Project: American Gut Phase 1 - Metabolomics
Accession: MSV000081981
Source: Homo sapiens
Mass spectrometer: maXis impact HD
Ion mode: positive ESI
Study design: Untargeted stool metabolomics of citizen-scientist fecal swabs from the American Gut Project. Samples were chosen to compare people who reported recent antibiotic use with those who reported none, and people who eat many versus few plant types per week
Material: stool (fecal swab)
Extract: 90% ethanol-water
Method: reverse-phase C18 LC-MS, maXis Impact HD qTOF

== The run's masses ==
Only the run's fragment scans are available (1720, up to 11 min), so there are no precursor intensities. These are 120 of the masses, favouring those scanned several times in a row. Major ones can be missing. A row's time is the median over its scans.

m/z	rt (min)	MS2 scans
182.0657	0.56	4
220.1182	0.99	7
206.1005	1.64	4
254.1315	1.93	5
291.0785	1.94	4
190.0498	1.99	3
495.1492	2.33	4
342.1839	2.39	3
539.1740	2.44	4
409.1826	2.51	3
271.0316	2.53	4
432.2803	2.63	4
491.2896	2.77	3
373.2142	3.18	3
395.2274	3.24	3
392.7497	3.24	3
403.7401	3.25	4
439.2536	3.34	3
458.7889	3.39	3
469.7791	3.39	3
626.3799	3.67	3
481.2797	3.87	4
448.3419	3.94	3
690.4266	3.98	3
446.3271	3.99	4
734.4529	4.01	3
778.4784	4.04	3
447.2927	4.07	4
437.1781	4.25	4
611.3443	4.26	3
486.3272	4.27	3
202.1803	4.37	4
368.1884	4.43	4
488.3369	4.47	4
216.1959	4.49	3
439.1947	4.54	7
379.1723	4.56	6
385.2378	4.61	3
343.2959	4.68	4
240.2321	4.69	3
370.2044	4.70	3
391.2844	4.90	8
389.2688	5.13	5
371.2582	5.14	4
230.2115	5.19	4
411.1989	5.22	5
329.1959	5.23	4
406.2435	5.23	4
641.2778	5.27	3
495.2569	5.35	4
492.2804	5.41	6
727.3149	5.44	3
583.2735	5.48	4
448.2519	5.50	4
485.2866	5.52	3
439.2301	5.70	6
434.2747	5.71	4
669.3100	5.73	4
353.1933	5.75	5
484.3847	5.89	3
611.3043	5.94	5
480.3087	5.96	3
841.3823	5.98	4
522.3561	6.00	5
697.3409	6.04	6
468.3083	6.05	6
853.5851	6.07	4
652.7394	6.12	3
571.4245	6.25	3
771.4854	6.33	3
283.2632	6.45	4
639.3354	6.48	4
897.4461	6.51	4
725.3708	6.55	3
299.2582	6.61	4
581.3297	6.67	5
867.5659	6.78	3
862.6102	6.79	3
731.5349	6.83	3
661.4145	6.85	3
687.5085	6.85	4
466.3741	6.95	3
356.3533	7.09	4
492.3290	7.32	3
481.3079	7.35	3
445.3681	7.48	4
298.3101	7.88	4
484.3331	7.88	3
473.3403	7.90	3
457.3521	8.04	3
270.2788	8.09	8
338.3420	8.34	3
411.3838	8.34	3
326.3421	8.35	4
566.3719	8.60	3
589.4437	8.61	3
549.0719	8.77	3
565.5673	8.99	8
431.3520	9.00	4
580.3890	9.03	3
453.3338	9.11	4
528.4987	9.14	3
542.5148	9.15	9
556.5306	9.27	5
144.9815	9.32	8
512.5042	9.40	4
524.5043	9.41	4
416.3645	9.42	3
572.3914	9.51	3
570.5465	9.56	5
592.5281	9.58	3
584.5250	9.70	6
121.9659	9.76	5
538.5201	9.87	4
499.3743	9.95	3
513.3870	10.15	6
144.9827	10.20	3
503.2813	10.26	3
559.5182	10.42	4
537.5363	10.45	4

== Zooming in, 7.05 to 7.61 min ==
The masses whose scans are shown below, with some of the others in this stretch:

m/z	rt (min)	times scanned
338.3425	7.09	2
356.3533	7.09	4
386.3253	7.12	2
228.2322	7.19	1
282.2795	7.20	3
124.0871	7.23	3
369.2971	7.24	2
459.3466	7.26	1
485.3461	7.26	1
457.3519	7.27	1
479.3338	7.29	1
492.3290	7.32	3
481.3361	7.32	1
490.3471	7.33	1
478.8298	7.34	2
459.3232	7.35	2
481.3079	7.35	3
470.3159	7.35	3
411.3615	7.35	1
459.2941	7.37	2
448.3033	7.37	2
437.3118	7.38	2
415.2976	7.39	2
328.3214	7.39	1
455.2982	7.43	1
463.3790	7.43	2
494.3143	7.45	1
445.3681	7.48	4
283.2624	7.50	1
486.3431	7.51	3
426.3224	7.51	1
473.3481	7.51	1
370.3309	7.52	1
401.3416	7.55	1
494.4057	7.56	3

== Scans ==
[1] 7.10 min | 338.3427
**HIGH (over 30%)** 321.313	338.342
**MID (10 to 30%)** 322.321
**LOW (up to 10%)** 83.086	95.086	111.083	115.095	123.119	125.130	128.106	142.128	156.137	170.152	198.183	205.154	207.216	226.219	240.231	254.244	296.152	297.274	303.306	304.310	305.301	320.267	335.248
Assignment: Ion formula probably C22H44NO+.

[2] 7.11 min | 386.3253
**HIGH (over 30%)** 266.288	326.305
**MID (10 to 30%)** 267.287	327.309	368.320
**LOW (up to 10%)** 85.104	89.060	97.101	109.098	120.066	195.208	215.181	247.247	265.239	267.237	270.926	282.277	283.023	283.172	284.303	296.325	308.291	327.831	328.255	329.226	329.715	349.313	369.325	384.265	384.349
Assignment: Ion formula C22H44NO4+; adduct and structure open. Confidence 0.98. Class: Carboxylic acids and derivatives. A better scan would help confirm this.
Peaks: 326.305 C20H40NO2+ loss of C2H4O2

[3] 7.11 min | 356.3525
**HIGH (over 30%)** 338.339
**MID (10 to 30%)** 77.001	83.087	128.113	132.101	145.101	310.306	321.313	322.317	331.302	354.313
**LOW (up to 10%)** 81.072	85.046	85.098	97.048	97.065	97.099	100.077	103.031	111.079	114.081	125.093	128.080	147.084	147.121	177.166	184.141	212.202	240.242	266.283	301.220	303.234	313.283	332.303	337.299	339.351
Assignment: Ion formula C22H46NO2+; adduct and structure open.

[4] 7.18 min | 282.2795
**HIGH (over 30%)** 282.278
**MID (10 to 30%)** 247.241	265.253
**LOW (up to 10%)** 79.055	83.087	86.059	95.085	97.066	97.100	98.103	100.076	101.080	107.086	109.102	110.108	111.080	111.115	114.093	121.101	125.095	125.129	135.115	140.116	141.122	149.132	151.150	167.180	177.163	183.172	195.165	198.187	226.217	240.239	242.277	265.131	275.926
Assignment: Ion formula C18H36NO+; adduct and structure open.

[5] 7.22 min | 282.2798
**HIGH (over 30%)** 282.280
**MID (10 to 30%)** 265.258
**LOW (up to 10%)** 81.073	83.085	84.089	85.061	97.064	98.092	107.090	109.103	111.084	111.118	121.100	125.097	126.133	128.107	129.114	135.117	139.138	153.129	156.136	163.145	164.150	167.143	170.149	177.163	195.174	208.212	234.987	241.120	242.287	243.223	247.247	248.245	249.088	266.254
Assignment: Ion formula C18H36NO+; adduct and structure open.

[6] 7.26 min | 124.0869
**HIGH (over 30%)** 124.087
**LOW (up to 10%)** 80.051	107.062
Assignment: Ion formula C6H10N3+; adduct and structure open. A better scan would help confirm this.

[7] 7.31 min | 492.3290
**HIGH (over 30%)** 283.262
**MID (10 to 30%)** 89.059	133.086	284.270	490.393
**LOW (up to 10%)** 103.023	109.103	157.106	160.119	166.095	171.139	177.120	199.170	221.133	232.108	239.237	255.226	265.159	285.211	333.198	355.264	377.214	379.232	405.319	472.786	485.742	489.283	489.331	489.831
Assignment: Small ions: 133.086 C6H13O3+, 89.059 C4H9O2+. Often a marker: 133.086 (polyethylene glycol unit); isomers are possible.

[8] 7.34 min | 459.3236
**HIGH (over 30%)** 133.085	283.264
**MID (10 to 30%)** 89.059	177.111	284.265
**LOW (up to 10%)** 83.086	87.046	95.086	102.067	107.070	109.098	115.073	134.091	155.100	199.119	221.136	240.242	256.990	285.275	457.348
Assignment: Ranked ion formulas (unconfirmed): C25H48O5P+ 0.33. Small ions: 133.085 C6H13O3+, 89.059 C4H9O2+. Often a marker: 133.085 (polyethylene glycol unit), 89.059 (polyethylene glycol unit); isomers are possible.

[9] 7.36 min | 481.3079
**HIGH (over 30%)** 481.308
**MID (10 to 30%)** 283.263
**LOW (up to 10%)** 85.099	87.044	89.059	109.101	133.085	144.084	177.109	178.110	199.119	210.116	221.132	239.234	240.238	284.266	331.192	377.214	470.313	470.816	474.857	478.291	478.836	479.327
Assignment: Ion formula probably C29H46KO3+. This ion alone may not settle the call. Confidence 0.65.
Peaks: 481.308 C29H46KO3+ (precursor) | 283.263 C18H35O2+ | 109.101 C8H13+ | 87.044 C4H7O2+

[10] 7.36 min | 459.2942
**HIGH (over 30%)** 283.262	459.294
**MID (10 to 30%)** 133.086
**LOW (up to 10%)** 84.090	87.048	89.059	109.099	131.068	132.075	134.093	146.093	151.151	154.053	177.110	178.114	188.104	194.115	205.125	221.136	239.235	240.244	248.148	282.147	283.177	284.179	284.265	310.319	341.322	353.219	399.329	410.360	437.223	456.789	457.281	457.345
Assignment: Ion formula probably C24H43O8+. A better scan would help confirm this.

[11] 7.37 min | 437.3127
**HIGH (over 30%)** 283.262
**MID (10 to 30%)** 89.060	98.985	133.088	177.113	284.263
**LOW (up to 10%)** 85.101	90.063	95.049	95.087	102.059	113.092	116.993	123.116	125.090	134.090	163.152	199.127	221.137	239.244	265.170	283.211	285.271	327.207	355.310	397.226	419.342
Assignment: Ion formula probably C22H45O8+. A better scan would help confirm this. Confidence 0.66.
Peaks: 283.262 C18H35O2+ | 177.113 C8H17O4+ | 89.060 C4H9O2+

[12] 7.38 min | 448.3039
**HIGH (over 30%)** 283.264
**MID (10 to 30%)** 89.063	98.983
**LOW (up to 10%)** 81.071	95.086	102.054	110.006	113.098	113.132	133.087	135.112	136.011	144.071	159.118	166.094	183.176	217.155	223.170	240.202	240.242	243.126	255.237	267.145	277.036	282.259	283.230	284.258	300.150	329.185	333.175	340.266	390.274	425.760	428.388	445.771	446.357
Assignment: Ion formula probably C26H42NO5+. A better scan would help confirm this. Confidence 0.90.
Peaks: 283.264 C18H35O2+ | 113.132 C8H17+ | 95.086 C7H11+

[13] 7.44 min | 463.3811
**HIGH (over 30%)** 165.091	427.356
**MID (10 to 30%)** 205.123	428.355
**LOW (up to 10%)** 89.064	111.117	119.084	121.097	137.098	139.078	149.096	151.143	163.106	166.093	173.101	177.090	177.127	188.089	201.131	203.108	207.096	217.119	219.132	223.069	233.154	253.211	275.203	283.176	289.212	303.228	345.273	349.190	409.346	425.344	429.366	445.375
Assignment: Small ions: 165.091 C10H13O2+, 149.096 C10H13O+, 111.117 C8H15+.

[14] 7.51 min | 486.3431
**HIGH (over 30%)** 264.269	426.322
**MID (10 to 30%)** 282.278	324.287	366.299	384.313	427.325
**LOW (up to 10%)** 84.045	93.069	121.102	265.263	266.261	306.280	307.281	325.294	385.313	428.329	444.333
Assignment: [M+H]+ of C26H47NO7; a weak lead is [(2S,3S,4R)-2-acetamido-3,4-diacetyloxyoctadecyl] acetate, CCCCCCCCCCCCCCC(OC(C)=O)C(OC(C)=O)C(COC(C)=O)NC(C)=O or something close to it. Confidence 0.59. Class: Carboxylic acids and derivatives.
Peaks: 426.322 C24H44NO5+ loss of C2H4O2 | 366.299 C22H40NO3+ | 282.278 C18H36NO+ | 264.269 C18H34N+ | 84.045 C4H6NO+

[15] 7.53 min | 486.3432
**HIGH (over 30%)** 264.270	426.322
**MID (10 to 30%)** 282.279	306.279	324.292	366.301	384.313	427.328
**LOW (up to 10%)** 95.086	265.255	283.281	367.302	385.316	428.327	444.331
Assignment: [M+H]+ of C26H47NO7; a weak lead is [(2S,3S,4R)-2-acetamido-3,4-diacetyloxyoctadecyl] acetate, CCCCCCCCCCCCCCC(OC(C)=O)C(OC(C)=O)C(COC(C)=O)NC(C)=O or something close to it. Confidence 0.58. Class: Carboxylic acids and derivatives.
Peaks: 426.322 C24H44NO5+ loss of C2H4O2 | 366.301 C22H40NO3+ | 306.279 C20H36NO+ | 282.279 C18H36NO+

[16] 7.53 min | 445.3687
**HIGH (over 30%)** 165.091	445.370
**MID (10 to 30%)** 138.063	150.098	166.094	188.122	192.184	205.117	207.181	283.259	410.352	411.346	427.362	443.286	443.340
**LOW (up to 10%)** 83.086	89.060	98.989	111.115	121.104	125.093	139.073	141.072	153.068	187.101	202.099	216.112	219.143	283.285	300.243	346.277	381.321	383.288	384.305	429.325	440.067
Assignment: Ion formula C29H49O3+; adduct and structure open. A better scan would help confirm this.

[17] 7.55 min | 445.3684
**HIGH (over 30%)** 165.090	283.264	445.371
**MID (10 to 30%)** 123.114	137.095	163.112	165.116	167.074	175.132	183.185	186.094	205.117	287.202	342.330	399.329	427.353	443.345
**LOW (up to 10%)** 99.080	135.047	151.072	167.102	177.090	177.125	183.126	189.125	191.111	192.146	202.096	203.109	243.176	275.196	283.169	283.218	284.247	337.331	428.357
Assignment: Ranked ion formulas (unconfirmed): C29H49O3+ 0.26.

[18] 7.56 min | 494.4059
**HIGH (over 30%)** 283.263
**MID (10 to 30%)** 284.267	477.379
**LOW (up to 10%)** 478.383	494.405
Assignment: Ion formula C26H56NO7+; adduct and structure open. Much of the strong signal is not assigned to this ion.

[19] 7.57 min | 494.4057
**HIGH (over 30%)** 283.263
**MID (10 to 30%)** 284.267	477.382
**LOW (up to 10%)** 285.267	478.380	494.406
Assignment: Ion formula C26H56NO7+; adduct and structure open. Much of the strong signal is not assigned to this ion.

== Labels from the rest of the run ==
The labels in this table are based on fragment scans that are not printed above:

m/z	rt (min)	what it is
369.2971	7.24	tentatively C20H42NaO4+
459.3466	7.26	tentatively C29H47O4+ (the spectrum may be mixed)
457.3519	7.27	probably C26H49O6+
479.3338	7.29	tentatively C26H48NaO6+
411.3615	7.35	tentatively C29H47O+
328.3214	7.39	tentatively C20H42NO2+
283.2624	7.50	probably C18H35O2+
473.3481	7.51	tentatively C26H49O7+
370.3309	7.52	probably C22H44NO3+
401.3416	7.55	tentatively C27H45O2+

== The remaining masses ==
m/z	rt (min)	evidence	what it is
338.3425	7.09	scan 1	tentatively C22H44NO+
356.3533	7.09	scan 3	probably C22H46NO2+
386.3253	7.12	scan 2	probably C22H44NO4+
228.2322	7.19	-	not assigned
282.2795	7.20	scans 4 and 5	probably C18H36NO+
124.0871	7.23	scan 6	probably C6H10N3+
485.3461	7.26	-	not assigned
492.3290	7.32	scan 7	not assigned
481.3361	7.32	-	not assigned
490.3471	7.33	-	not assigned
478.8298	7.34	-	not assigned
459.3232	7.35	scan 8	not assigned
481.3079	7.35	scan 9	tentatively C29H46KO3+
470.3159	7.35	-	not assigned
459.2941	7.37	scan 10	tentatively C24H43O8+
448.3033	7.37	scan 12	tentatively C26H42NO5+
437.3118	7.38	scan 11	tentatively C22H45O8+
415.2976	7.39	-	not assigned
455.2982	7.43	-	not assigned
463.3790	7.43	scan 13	not assigned
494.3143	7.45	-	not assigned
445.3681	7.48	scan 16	probably C29H49O3+
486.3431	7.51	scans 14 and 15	tentatively [(2S,3S,4R)-2-acetamido-3,4-diacetyloxyoctadecyl] acetate or an isomer, C26H47NO7 [M+H]+
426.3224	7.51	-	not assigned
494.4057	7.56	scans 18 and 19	probably C26H56NO7+ (the spectrum may be mixed)